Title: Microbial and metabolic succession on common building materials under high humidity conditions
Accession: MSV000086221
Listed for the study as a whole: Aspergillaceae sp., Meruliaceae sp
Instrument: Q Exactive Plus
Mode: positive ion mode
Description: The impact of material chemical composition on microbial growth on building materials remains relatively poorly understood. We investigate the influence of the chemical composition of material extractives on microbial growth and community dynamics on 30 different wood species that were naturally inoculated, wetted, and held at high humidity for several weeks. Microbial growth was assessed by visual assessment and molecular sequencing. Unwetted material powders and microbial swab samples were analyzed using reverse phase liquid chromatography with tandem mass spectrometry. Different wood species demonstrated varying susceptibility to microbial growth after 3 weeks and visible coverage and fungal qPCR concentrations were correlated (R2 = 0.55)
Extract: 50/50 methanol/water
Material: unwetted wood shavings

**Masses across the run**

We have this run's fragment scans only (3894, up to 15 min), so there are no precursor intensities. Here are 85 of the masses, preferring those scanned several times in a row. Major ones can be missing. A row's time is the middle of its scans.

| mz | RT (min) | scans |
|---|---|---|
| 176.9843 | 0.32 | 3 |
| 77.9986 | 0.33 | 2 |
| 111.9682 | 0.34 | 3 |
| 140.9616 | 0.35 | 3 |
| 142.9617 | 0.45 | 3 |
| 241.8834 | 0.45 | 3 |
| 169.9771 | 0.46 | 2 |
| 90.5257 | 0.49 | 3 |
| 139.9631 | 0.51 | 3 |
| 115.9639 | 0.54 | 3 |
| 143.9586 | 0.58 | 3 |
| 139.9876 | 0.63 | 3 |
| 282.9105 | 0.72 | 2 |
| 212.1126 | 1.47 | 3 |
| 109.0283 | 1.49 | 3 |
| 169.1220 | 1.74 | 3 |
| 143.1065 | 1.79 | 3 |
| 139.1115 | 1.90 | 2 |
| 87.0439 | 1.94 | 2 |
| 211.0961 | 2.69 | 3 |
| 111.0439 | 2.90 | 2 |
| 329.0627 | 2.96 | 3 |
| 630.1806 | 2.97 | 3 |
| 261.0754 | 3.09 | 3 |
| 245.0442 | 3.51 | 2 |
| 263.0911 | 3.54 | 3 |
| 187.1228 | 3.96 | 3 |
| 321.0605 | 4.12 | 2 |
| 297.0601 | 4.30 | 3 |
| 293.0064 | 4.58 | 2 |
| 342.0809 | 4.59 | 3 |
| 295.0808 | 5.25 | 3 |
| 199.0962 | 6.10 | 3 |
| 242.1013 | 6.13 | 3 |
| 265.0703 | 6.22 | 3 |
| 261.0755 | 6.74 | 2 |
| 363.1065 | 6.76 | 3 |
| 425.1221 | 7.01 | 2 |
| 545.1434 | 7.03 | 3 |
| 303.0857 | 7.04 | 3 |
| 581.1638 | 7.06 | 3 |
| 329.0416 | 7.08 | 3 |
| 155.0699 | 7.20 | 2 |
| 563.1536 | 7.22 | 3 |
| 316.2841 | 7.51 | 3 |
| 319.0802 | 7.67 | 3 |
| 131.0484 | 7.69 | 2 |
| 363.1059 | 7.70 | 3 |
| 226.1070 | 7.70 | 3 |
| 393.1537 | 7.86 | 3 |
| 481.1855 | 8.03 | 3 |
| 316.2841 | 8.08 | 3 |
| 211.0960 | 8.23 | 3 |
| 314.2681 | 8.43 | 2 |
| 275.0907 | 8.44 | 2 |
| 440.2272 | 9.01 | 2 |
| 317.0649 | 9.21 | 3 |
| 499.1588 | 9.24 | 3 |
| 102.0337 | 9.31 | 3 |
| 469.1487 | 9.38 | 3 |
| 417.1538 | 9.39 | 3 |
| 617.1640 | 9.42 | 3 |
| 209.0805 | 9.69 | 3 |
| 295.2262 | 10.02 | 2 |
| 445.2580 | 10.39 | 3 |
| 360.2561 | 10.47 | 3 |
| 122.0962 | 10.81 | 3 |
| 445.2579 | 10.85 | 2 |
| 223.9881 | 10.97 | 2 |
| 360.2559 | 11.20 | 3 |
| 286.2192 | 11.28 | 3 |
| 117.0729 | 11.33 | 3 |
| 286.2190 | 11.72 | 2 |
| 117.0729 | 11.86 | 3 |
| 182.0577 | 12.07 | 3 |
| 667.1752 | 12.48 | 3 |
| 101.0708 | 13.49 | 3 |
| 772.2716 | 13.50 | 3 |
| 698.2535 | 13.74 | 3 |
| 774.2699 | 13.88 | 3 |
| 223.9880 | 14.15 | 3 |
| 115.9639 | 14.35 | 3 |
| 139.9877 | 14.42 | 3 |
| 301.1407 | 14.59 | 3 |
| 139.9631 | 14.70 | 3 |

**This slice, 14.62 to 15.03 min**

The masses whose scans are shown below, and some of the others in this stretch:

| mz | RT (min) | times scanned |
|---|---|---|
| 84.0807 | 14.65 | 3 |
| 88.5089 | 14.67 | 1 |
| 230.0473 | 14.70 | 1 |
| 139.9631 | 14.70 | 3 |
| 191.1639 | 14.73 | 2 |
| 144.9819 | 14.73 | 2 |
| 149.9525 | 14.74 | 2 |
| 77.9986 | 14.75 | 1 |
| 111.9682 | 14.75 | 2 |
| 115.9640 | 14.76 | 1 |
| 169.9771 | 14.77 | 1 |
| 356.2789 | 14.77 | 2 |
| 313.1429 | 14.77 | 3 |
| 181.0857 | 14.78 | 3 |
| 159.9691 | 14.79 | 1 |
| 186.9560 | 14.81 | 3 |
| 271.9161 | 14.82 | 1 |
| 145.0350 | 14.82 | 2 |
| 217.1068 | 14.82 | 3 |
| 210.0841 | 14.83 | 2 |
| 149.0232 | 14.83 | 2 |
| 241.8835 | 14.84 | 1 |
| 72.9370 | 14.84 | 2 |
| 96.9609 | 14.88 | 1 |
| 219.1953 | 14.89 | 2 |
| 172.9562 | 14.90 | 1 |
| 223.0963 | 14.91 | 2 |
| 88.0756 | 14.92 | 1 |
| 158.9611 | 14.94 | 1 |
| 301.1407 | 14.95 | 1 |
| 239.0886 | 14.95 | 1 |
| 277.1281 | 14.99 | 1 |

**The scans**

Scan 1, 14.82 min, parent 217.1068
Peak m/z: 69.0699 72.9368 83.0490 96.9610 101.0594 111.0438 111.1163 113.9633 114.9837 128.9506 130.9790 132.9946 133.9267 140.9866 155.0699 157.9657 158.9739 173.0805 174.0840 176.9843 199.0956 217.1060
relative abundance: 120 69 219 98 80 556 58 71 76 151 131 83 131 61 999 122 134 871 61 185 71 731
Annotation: Tentatively Lactone G (AA-DEG), O=C1CCCCC(=O)OCCOCCO1 (C10H16O5, [M+H]+). This scan alone may not settle the call.
Peak assignments:
m/z 217.1060 C10H17O5+ (precursor)
m/z 199.0956 C10H15O4+
m/z 173.0805 C8H13O4+
m/z 155.0699 C8H11O3+
m/z 111.1163 C8H15+
m/z 111.0438 C6H7O2+
m/z 101.0594 C5H9O2+
m/z 83.0490 C5H7O+
m/z 69.0699 C5H9+
Ranked candidates for C10H16O5 [M+H]+:
Lactone G (AA-DEG), O=C1CCCCC(=O)OCCOCCO1: 0.58
not listed: 0.42

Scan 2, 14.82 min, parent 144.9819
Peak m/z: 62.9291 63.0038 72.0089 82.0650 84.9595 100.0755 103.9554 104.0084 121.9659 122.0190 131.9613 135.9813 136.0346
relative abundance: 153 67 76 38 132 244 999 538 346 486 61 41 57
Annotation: Reads as iron adduct ion (FeC3H7NO2+). This scan alone may not settle the call.

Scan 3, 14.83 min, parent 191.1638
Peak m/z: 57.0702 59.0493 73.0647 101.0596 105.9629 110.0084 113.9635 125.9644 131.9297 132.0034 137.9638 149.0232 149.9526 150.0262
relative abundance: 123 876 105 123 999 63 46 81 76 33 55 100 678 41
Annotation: Likely formula C10H22O3 ([M+H]+, ion C10H23O3+). Some main peaks are unassigned, so the spectrum may be mixed.

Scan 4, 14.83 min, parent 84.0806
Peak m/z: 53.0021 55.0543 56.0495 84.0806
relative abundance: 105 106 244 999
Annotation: Ion formula C5H10N+; adduct and structure open. This scan alone may not settle the call.
Peak assignments:
m/z 84.0806 C5H10N+ (precursor)
m/z 56.0495 C3H6N+
m/z 55.0543 C4H7+
Ranked candidates:
Isovaleramide, CC(C)CC(N)=O as [M+H-H2O]+: 0.11
1,2,3,6-Tetrahydropyridine, C1=CCNCC1 as [M+H]+: 0.04
N-Butylformamide, CCCCNC=O as [M+H-H2O]+: 0.03
not listed: 0.82

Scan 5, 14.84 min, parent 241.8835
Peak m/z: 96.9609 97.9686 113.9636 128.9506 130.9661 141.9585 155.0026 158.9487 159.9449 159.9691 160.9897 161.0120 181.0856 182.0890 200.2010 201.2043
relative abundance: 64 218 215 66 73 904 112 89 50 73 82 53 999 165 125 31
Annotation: Likely inorganic or metal-containing ion. This scan alone may not settle the call.

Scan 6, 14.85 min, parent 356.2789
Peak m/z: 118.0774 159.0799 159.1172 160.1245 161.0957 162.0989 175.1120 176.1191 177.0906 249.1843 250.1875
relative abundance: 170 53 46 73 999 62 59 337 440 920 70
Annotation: Tentatively 1,4-bis(2-tert-butylperoxypropan-2-yl)benzene, CC(C)(C)OOC(C)(C)c1ccc(C(C)(C)OOC(C)(C)C)cc1 (C20H34O4, [M+NH4]+).
Peak assignments:
m/z 177.0906 C11H13O2+
m/z 176.1191 C12H16O+•
m/z 175.1120 C12H15O+
m/z 161.0957 C11H13O+
m/z 159.1172 C12H15+
m/z 159.0799 C11H11O+
m/z 118.0774 C9H10+•
Ranked candidates for C20H34O4 [M+NH4]+:
1,4-bis(2-tert-butylperoxypropan-2-yl)benzene, CC(C)(C)OOC(C)(C)c1ccc(C(C)(C)OOC(C)(C)C)cc1: 0.57
not listed: 0.43

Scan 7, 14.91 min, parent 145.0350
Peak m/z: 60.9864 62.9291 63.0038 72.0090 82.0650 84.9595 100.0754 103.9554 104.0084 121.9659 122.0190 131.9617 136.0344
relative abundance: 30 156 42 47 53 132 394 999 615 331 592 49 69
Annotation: Unknown.

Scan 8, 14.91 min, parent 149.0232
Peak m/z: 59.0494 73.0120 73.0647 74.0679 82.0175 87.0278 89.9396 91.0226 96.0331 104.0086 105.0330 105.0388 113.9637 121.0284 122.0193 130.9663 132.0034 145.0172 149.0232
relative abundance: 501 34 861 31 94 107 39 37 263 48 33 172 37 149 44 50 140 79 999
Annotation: Best ion formula, uncertain: C8H5O3+. May be an in-source fragment. Some main peaks are unassigned, so the spectrum may be mixed.

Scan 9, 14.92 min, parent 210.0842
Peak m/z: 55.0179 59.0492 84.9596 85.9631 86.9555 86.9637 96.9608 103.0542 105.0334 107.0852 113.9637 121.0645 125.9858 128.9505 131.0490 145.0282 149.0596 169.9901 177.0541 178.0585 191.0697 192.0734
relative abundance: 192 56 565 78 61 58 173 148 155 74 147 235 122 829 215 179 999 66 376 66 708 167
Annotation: Best ion formula, uncertain: C11H13O4+. The selected precursor is its M+1 isotope peak.

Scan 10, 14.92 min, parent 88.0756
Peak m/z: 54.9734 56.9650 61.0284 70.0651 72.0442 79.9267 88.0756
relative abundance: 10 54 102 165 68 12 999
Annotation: Likely formula C4H9NO ([M+H]+, ion C4H10NO+).
Peak assignments:
m/z 88.0756 C4H10NO+ (precursor)
m/z 72.0442 C3H6NO+
m/z 70.0651 C4H8N+
Ranked candidates for C4H9NO [M+H]+:
Dimethylacetamide, CC(=O)N(C)C: 0.18
Butyramide, CCCC(N)=O: 0.11
2-(1-Aziridinyl)ethanol, OCCN1CC1: 0.10
Isobutyramide, CC(C)C(N)=O: 0.07
N-ethylacetamide, CCNC(C)=O: 0.03
not listed: 0.51

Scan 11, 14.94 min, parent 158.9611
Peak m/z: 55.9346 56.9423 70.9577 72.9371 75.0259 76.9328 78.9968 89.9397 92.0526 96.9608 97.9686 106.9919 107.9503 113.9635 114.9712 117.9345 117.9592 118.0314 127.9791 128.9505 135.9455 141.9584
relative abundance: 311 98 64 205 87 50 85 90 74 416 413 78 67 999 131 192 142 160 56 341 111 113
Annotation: Likely inorganic or metal-containing ion.

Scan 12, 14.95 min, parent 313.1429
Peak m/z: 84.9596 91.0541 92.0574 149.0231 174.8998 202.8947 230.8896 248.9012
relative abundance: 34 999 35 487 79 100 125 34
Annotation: Tentatively Benzyl butyl phthalate, CCCCOC(=O)c1ccccc1C(=O)OCc1ccccc1 or a related isomer (C19H20O4, [M+H]+). Likely class: Benzene and substituted derivatives.
Peak assignments:
m/z 149.0231 C8H5O3+
m/z 91.0541 C7H7+

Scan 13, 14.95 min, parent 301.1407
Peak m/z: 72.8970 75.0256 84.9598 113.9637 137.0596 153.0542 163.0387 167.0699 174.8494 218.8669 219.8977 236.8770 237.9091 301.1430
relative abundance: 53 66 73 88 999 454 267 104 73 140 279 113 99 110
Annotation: Tentative formulas, best first: C11H26O7P+ 0.41. Fragments with one fitting formula: 153.0542 C8H9O3+.

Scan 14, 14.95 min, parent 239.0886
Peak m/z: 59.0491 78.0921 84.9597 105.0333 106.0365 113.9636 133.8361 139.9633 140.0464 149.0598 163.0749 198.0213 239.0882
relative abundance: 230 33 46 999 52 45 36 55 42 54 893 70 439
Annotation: Tentatively Lactone G (AA-DEG), O=C1CCCCC(=O)OCCOCCO1 (C10H16O5, [M+Na]+). Another ion of the same compound would help confirm this.
Peak assignments:
m/z 239.0882 C10H16NaO5+ (precursor)
m/z 163.0749 C10H11O2+
m/z 149.0598 C9H9O2+
m/z 105.0333 C7H5O+
m/z 59.0491 C3H7O+

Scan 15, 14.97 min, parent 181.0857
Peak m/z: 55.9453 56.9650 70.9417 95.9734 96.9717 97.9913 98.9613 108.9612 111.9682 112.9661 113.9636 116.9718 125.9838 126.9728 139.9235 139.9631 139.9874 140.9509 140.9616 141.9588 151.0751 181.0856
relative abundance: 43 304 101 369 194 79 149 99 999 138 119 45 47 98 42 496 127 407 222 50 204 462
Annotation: Best ion formula, uncertain: C10H13O3+. Another ion of the same compound would help confirm this. Some main peaks are unassigned, so the spectrum may be mixed.

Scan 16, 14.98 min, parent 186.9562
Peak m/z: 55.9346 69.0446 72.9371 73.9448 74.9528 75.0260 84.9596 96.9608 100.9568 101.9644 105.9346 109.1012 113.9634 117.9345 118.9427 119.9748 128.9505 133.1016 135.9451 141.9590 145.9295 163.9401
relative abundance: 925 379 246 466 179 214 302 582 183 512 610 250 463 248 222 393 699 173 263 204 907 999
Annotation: Likely inorganic or metal-containing ion.

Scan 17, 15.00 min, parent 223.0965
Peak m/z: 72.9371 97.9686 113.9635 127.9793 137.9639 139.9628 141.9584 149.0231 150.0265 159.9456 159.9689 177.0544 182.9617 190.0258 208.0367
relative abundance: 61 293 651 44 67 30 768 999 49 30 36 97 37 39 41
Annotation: [M+H]+ of C12H14O4; probably Diethyl phthalate, CCOC(=O)c1ccccc1C(=O)OCC or a near isomer. Some main peaks are unassigned, so the spectrum may be mixed.

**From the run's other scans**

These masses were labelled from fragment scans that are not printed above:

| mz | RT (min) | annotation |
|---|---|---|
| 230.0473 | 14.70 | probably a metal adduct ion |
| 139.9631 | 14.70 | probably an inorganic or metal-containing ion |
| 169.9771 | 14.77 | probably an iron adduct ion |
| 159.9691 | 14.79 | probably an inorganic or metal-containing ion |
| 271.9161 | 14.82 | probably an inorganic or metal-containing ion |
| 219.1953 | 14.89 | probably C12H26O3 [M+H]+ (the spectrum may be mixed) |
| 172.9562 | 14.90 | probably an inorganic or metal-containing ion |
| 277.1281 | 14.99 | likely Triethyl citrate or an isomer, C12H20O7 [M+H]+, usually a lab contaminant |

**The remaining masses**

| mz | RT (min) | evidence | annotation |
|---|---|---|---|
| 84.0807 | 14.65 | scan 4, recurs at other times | probably C5H10N+ (perhaps background, or a peak's tail) |
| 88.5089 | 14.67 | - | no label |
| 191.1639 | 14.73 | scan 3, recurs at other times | probably C10H22O3 [M+H]+ (the spectrum may be mixed) (perhaps background, or a peak's tail) |
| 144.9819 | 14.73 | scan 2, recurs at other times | probably an iron adduct ion (perhaps background, or a peak's tail) |
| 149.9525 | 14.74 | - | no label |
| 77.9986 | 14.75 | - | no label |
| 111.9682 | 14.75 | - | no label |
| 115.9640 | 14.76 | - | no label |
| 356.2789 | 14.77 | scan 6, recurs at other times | tentatively 1,4-bis(2-tert-butylperoxypropan-2-yl)benzene, C20H34O4 [M+NH4]+, usually a lab contaminant (perhaps background, or a peak's tail) |
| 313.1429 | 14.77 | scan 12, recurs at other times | tentatively Benzyl butyl phthalate or an isomer, C19H20O4 [M+H]+, usually a lab contaminant (perhaps background, or a peak's tail) |
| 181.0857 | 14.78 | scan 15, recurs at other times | tentatively C10H13O3+ (the spectrum may be mixed) (perhaps background, or a peak's tail) |
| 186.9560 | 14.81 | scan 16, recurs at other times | probably an inorganic or metal-containing ion (perhaps background, or a peak's tail) |
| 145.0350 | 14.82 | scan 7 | no label |
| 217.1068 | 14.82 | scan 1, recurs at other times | tentatively Lactone G (AA-DEG), C10H16O5 [M+H]+, usually a lab contaminant (perhaps background, or a peak's tail) |
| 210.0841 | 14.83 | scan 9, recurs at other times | perhaps an isotope peak of C11H13O4+ (perhaps background, or a peak's tail) |
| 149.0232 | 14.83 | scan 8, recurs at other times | tentatively C8H5O3+ (the spectrum may be mixed) (perhaps background, or a peak's tail) |
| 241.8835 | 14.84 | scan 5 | probably an inorganic or metal-containing ion |
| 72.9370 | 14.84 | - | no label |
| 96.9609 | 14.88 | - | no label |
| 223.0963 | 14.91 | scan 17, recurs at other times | likely Diethyl phthalate or an isomer, C12H14O4 [M+H]+ (the spectrum may be mixed), usually a lab contaminant (perhaps background, or a peak's tail) |
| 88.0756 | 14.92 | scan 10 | probably C4H9NO [M+H]+ |
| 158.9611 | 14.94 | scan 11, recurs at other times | probably an inorganic or metal-containing ion (perhaps background, or a peak's tail) |
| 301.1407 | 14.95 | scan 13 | no label |
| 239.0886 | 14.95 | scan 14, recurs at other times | tentatively Lactone G (AA-DEG), C10H16O5 [M+Na]+, usually a lab contaminant (perhaps background, or a peak's tail) |